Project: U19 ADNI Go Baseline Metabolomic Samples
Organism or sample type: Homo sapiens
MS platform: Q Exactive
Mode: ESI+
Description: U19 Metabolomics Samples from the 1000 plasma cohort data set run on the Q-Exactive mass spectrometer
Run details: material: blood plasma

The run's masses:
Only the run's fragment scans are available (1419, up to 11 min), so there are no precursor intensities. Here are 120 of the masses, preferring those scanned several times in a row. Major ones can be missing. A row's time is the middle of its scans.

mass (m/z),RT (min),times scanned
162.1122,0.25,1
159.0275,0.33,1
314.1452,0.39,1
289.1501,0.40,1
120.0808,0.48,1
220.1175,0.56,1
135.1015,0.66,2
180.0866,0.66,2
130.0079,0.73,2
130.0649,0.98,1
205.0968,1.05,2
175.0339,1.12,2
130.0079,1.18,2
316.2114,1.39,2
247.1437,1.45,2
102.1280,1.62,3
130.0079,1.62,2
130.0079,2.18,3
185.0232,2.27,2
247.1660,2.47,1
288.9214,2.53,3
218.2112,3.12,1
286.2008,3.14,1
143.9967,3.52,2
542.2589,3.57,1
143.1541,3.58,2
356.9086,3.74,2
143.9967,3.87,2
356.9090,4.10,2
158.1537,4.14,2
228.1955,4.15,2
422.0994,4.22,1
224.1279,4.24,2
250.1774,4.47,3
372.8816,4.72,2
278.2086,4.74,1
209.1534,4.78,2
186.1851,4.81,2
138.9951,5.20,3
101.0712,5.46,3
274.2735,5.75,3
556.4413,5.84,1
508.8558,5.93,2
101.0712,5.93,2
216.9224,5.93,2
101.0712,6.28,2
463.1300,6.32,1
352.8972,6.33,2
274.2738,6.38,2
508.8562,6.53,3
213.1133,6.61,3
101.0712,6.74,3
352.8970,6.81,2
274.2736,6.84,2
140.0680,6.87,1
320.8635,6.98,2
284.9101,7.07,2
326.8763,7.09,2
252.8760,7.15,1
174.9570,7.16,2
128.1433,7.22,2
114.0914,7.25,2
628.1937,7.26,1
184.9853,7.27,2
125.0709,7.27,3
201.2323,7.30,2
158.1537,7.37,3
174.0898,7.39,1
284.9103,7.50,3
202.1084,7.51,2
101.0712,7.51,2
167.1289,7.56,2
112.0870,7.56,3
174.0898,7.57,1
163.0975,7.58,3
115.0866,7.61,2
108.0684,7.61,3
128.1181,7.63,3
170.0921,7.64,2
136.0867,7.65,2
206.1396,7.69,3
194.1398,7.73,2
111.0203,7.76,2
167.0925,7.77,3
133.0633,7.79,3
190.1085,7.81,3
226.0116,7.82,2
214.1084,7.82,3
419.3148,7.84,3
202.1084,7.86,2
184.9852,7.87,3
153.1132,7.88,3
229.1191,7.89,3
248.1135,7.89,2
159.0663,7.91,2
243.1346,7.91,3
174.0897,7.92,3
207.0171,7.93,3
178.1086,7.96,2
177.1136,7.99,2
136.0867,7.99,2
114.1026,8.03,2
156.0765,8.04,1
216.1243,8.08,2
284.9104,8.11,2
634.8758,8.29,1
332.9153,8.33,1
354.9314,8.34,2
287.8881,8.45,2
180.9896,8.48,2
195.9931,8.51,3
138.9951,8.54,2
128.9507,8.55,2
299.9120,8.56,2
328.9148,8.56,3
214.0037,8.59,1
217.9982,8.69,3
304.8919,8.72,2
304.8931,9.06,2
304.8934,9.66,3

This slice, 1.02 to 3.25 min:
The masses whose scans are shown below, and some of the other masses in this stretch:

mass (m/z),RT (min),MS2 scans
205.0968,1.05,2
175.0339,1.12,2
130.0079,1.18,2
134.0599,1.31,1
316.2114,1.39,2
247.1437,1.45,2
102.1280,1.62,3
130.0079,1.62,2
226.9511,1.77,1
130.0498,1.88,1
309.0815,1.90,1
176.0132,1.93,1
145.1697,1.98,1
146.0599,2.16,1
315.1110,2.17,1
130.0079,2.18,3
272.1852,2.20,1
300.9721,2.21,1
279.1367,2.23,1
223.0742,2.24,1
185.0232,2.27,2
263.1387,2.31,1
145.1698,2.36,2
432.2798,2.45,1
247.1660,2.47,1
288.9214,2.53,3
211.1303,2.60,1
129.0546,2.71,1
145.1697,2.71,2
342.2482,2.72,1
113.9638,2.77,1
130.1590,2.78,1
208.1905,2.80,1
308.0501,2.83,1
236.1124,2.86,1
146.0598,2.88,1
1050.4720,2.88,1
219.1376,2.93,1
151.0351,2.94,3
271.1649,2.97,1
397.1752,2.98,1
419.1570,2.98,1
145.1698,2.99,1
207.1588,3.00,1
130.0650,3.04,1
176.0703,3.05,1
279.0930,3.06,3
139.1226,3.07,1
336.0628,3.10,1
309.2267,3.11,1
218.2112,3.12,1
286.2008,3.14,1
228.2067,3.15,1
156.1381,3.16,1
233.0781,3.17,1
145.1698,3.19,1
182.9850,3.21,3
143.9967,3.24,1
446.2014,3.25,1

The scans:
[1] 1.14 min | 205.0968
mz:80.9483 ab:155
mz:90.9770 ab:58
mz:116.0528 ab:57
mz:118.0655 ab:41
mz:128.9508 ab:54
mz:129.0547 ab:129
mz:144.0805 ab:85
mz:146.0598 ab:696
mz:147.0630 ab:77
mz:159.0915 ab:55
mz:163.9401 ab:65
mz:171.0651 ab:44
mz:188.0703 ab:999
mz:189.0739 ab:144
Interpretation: C11H12N2O2, seen as [M+H]+; assigned to Tryptophan, NC(Cc1c[nH]c2ccccc12)C(=O)O. Likely class: Indoles and derivatives.
Peak formulas, by exact mass:
  118.0655: C8H8N+ from *c1c[nH]c2ccccc12
  144.0805: C10H10N+
  146.0598: C9H8NO+
  159.0915: C10H11N2+ tryptophan immonium
  188.0703: C11H10NO2+
Chance of each structure for C11H12N2O2 [M+H]+:
  92% Tryptophan, NC(Cc1c[nH]c2ccccc12)C(=O)O
  8% other

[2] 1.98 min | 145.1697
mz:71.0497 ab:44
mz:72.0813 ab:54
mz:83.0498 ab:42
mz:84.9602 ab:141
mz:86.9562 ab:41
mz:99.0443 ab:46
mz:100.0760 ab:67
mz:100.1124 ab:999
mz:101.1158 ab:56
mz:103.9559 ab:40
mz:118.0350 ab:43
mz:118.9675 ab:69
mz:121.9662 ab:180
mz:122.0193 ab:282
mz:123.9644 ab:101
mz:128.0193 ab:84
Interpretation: Likely formula C8H20N2 ([M+H]+, ion C8H21N2+). Likely class: Organonitrogen compounds.
Peak formulas, by exact mass:
  72.0813: C4H10N+
  100.1124: C6H14N+

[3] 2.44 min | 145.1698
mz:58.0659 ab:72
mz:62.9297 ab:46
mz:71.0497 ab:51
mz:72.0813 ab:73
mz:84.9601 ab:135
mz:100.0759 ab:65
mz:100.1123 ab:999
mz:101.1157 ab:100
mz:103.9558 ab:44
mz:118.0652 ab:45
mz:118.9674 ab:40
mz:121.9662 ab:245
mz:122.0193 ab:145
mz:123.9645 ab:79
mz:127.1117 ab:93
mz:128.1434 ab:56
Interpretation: Likely formula C8H20N2 ([M+H]+, ion C8H21N2+).
Peak formulas, by exact mass:
  58.0659: C3H8N+
  72.0813: C4H10N+
  100.1123: C6H14N+
  128.1434: C8H18N+
Chance of each structure for C8H20N2 [M+H]+:
  27% N,N'-diethylbutane-1,4-diamine, CCNCCCCNCC
  73% other

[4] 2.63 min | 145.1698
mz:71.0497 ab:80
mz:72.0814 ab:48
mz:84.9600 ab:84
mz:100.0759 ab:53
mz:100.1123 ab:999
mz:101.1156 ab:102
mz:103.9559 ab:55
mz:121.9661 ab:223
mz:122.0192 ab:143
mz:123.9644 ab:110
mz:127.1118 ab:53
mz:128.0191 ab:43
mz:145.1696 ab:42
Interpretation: Likely formula C8H20N2 ([M+H]+, ion C8H21N2+). Likely class: Organonitrogen compounds.
Peak formulas, by exact mass:
  72.0814: C4H10N+
  100.1123: C6H14N+
  145.1696: precursor
Chance of each structure for C8H20N2 [M+H]+:
  27% N,N'-diethylbutane-1,4-diamine, CCNCCCCNCC
  73% other

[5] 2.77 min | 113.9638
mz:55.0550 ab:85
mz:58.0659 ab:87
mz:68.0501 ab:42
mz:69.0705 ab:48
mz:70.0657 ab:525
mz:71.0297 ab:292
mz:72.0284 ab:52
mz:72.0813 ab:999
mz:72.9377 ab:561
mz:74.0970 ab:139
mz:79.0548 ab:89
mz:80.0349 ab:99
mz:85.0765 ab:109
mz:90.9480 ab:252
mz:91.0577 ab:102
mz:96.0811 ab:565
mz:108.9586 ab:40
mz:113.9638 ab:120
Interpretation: No confident formula. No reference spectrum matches.

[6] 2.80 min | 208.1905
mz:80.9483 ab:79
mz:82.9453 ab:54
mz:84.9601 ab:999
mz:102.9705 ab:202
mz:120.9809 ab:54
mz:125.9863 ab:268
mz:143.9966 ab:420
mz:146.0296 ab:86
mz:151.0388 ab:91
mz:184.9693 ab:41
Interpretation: Ion formula probably C10H26NO3+. This ion alone may not settle the call. Some main peaks are unassigned, so the spectrum may be mixed.

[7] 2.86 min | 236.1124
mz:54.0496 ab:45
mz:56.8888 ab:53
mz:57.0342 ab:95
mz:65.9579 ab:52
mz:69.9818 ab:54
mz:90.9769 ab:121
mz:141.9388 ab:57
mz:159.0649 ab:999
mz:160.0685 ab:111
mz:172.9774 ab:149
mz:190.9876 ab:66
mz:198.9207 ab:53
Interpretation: [M+NH4]+ of C9H14O6, probably triacetin, CC(=O)OCC(COC(C)=O)OC(C)=O. This scan alone may not settle the call.
Peak formulas, by exact mass:
  57.0342: C3H5O+
  159.0649: C7H11O4+
Chance of each structure for C9H14O6 [M+NH4]+:
  76% triacetin, CC(=O)OCC(COC(C)=O)OC(C)=O
  24% other

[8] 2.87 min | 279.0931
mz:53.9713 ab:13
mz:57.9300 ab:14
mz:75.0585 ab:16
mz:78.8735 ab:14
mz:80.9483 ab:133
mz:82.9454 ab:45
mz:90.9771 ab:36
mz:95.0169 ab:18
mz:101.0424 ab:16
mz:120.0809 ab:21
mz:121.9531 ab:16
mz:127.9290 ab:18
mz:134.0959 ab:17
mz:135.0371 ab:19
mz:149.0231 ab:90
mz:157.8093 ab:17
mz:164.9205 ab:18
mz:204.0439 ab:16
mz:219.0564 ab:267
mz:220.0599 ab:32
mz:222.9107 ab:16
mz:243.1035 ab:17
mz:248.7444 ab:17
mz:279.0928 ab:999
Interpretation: Composition C18H16OP+; not identified further. This scan alone may not settle the call.

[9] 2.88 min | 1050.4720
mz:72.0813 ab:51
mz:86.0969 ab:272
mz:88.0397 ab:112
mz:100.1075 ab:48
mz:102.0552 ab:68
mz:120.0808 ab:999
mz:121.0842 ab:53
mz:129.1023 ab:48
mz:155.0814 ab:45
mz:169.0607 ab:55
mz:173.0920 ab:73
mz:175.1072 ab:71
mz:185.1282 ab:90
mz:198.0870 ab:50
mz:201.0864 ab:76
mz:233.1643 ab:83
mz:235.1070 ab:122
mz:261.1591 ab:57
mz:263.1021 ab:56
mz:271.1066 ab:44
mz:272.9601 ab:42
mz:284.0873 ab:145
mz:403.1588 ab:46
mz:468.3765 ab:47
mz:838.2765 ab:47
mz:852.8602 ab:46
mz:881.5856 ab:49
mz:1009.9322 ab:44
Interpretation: Ion formula probably C45H68N11O18+.
Peak formulas, by exact mass:
  72.0813: C4H10N+
  86.0969: C5H12N+
  88.0397: C3H6NO2+
  102.0552: C4H8NO2+
  120.0808: C8H10N+
  129.1023: C6H13N2O+
  155.0814: C7H11N2O2+
  169.0607: C7H9N2O3+
  173.0920: C7H13N2O3+
  175.1072: C7H15N2O3+
  185.1282: C9H17N2O2+
  198.0870: C8H12N3O3+
  201.0864: C8H13N2O4+
  233.1643: C14H21N2O+
  235.1070: C12H15N2O3+
  261.1591: C15H21N2O2+
  263.1021: C13H15N2O4+
  284.0873: C11H14N3O6+

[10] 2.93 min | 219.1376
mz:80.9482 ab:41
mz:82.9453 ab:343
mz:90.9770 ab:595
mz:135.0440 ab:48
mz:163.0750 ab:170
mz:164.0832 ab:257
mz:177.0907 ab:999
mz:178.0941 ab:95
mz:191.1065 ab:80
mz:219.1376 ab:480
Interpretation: Likely formula C14H18O2 ([M+H]+, ion C14H19O2+).
Peak formulas, by exact mass:
  135.0440: C8H7O2+
  163.0750: C10H11O2+
  164.0832: C10H12O2+•
  177.0907: C11H13O2+
  191.1065: C12H15O2+
  219.1376: precursor
Chance of each structure for C14H18O2 [M+H]+:
  37% 2,2,7,7-tetramethyl-3,6-dihydrofuro[3,2-g][1]benzofuran, CC1(C)Cc2ccc3c(c2O1)OC(C)(C)C3
  16% 2,2-dimethyl-7-(2-methylprop-2-enoxy)-3H-1-benzofuran, C=C(C)COc1cccc2c1OC(C)(C)C2
  6% 3,8-dimethyl-2,3,4,7,8,9-hexahydropyrano[2,3-g]chromene, CC1COc2cc3c(cc2C1)OCC(C)C3
  41% other

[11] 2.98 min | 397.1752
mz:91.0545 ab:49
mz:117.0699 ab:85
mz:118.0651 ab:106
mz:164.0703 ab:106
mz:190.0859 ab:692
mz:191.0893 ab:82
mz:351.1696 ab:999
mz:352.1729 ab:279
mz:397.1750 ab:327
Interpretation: Level 3: C22H24N2O5 | [M+H]+ | Benazeprilat or isomer | O=C(O)CN1C(=O)C(NC(CCc2ccccc2)C(=O)O)CCc2ccccc21.
Peak formulas, by exact mass:
  91.0545: C7H7+
  117.0699: C9H9+
  118.0651: C8H8N+
  164.0703: C9H10NO2+
  190.0859: C11H12NO2+
  351.1696: C21H23N2O3+
  397.1750: precursor

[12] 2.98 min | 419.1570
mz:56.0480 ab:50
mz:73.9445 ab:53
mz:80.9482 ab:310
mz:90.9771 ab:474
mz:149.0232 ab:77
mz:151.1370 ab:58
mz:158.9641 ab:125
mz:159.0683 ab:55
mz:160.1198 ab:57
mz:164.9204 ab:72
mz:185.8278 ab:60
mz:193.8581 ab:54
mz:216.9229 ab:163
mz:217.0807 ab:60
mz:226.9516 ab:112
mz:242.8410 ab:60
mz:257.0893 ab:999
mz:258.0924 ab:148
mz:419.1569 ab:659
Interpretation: Elutes with scan 11, and together they fit one molecule, C22H24N2O5, as [M+H]+ there and [M+Na]+ here. Tentatively Benazeprilat, O=C(O)CN1C(=O)C(NC(CCc2ccccc2)C(=O)O)CCc2ccccc21 or a related isomer (C22H24N2O5, [M+Na]+).

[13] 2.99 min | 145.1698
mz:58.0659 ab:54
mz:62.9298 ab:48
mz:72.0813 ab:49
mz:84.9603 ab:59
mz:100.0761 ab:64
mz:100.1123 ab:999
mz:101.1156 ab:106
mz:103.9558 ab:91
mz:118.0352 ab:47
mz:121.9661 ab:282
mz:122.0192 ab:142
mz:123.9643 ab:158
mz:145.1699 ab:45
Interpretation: Likely formula C8H20N2 ([M+H]+, ion C8H21N2+). Likely class: Organonitrogen compounds.
Peak formulas, by exact mass:
  58.0659: C3H8N+
  72.0813: C4H10N+
  100.1123: C6H14N+
  145.1699: precursor
Chance of each structure for C8H20N2 [M+H]+:
  27% N,N'-diethylbutane-1,4-diamine, CCNCCCCNCC
  73% other

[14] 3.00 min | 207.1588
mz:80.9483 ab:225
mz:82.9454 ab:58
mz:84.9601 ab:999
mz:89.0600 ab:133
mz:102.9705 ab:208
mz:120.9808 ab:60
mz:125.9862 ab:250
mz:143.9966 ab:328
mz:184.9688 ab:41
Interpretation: Ion formula probably C10H23O4+. This spectrum alone may not be enough to confirm it. Some main peaks are unassigned, so the spectrum may be mixed.

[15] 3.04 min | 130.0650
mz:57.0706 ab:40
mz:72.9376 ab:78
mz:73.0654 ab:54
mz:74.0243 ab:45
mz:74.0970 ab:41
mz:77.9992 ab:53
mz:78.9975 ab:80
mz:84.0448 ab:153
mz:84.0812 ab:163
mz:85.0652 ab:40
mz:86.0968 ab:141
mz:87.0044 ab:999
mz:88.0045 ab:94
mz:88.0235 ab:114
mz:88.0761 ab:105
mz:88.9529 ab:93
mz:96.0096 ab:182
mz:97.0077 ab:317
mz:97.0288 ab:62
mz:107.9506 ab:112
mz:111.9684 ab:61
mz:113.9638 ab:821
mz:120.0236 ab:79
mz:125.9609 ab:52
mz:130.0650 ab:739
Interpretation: Composition C9H8N+; not identified further. May be an in-source fragment. Some main peaks are unassigned, so the spectrum may be mixed.

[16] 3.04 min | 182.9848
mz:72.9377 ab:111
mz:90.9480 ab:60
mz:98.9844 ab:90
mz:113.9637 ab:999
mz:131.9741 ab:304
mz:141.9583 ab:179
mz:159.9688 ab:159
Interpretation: Likely inorganic or metal-containing ion.

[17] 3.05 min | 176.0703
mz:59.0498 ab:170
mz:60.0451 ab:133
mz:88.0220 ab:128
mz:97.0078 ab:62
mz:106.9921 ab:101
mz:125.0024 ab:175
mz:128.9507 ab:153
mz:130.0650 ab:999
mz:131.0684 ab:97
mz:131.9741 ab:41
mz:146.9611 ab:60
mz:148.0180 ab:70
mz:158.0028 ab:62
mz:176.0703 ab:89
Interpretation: [M+H]+ of C10H9NO2, probably Indole-3-acetic acid, O=C(O)Cc1c[nH]c2ccccc12. Likely class: Indoles and derivatives.
Peak formulas, by exact mass:
  60.0451: C2H6NO+
  130.0650: C9H8N+ indolylmethyl (quinolinium)
  176.0703: precursor
Chance of each structure for C10H9NO2 [M+H]+:
  80% Indole-3-acetic acid, O=C(O)Cc1c[nH]c2ccccc12
  20% other

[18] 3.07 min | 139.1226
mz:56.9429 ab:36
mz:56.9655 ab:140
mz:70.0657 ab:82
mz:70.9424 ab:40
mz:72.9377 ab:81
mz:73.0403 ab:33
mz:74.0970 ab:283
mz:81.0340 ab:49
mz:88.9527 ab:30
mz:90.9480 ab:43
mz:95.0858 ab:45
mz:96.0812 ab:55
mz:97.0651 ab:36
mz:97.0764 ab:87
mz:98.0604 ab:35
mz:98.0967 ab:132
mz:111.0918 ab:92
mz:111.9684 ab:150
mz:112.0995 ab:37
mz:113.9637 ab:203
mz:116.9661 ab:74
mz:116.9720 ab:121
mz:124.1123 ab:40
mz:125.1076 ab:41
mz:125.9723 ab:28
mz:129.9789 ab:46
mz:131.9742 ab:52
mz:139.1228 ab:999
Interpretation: Ion formula probably C8H15N2+. This spectrum alone may not be enough to confirm it.

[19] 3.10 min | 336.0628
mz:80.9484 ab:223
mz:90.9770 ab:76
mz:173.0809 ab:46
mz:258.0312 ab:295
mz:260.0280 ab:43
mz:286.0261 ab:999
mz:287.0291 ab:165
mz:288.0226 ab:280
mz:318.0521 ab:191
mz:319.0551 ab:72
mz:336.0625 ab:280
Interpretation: Likely formula C16H14ClNO5 ([M+H]+, ion C16H15ClNO5+).
Peak formulas, by exact mass:
  258.0312: C14H9ClNO2+
  286.0261: C15H9ClNO3+
  318.0521: C16H13ClNO4+
  336.0625: precursor
Chance of each structure for C16H14ClNO5 [M+H]+:
  43% COC(=O)c1c(C)nc(CO)c(C(=O)O)c1-c1ccccc1Cl
  4% COC(=O)c1c(CO)nc(C)c(C(=O)O)c1-c1ccccc1Cl (in silico)
  4% COCC(=O)N(c1ccccc1O)c1cc(Cl)ccc1C(=O)O
  49% other

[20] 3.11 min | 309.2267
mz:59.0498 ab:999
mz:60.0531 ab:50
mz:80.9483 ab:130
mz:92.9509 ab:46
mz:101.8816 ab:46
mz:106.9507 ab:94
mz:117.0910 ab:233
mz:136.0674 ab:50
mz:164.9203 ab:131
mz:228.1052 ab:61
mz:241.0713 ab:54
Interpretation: [M+H]+ of C15H32O6; best candidate, uncertain: PPG (5), CC(O)COC(C)COC(C)COC(C)COC(C)CO. This scan alone may not settle the call.
Peak formulas, by exact mass:
  59.0498: C3H7O+
  117.0910: C6H13O2+
Chance of each structure for C15H32O6 [M+H]+:
  53% PPG (5), CC(O)COC(C)COC(C)COC(C)COC(C)CO
  6% CC(O)COC(C)COCC(C)OCC(C)OCC(C)O
  41% other

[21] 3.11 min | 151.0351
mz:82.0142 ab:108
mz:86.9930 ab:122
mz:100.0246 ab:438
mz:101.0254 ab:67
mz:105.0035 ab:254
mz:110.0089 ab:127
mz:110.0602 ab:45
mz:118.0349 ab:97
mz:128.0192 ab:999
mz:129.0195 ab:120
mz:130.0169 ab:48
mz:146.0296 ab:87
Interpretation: Probably not a sample metabolite as such: magnesium adduct ion, MgC5H7N2O2+.

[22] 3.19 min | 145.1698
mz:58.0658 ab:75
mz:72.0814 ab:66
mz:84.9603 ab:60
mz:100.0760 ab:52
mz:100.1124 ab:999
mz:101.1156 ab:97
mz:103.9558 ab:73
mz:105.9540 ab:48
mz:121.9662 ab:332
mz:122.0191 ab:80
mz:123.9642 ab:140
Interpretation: Likely formula C8H20N2 ([M+H]+, ion C8H21N2+). Likely class: Organonitrogen compounds.
Peak formulas, by exact mass:
  58.0658: C3H8N+
  72.0814: C4H10N+
  100.1124: C6H14N+
Chance of each structure for C8H20N2 [M+H]+:
  27% N,N'-diethylbutane-1,4-diamine, CCNCCCCNCC
  73% other

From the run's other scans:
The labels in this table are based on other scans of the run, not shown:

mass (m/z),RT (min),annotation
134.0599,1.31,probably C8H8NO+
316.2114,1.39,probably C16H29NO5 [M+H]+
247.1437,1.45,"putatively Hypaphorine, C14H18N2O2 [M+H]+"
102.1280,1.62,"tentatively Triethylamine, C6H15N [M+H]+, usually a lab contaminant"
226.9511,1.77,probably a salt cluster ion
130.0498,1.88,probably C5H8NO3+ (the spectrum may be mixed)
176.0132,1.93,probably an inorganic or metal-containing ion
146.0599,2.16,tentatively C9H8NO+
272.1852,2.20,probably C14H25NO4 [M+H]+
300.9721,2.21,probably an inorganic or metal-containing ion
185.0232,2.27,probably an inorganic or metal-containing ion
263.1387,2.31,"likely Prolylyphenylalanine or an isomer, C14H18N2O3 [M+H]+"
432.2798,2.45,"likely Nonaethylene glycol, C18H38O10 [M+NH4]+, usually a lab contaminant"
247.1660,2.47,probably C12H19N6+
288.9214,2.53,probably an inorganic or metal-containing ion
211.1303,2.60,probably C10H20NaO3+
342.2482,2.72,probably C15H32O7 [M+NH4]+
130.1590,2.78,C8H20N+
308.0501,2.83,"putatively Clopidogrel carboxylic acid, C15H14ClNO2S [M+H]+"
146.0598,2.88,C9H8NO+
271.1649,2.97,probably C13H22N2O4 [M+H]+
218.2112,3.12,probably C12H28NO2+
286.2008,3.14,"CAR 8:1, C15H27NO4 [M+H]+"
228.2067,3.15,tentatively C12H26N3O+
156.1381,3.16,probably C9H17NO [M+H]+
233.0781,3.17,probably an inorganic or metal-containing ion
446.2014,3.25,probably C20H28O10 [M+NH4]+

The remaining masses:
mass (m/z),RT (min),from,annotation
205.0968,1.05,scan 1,"Tryptophan, C11H12N2O2 [M+H]+"
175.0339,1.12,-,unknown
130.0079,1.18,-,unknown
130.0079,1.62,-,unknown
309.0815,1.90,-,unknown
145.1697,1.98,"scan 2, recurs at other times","probably C8H20N2 [M+H]+ (perhaps background, or a peak's tail)"
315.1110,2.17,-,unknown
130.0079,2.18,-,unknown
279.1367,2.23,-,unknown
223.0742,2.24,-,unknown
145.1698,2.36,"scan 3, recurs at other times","probably C8H20N2 [M+H]+ (perhaps background, or a peak's tail)"
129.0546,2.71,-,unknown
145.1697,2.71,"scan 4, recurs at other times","probably C8H20N2 [M+H]+ (perhaps background, or a peak's tail)"
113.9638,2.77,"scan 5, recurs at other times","unknown (perhaps background, or a peak's tail)"
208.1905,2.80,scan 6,tentatively C10H26NO3+ (the spectrum may be mixed)
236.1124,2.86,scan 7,"likely triacetin, C9H14O6 [M+NH4]+"
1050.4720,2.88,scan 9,tentatively C45H68N11O18+
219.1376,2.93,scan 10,probably C14H18O2 [M+H]+
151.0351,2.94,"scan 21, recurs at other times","probably a magnesium adduct ion (perhaps background, or a peak's tail)"
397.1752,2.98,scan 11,"tentatively Benazeprilat or an isomer, C22H24N2O5 [M+H]+"
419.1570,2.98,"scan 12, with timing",probably [M+Na]+ of the molecule that gives 397.1752 (tentatively Benazeprilat or an isomer)
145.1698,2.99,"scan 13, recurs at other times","probably C8H20N2 [M+H]+ (perhaps background, or a peak's tail)"
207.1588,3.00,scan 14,tentatively C10H23O4+ (the spectrum may be mixed)
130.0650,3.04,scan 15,probably C9H8N+ (the spectrum may be mixed)
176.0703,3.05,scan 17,"likely Indole-3-acetic acid, C10H9NO2 [M+H]+"
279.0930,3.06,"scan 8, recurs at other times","probably C18H16OP+ (perhaps background, or a peak's tail)"
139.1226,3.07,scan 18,tentatively C8H15N2+
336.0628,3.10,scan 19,probably C16H14ClNO5 [M+H]+
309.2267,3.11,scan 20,"tentatively PPG (5), C15H32O6 [M+H]+, usually a lab contaminant"
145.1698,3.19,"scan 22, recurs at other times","probably C8H20N2 [M+H]+ (perhaps background, or a peak's tail)"
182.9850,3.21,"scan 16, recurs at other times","probably an inorganic or metal-containing ion (perhaps background, or a peak's tail)"
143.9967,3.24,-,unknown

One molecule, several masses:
- At 2.98 min, 2 masses probably come from one molecule, tentatively Benazeprilat or an isomer (C22H24N2O5): 397.1752 [M+H]+ and 419.1570 [M+Na]+.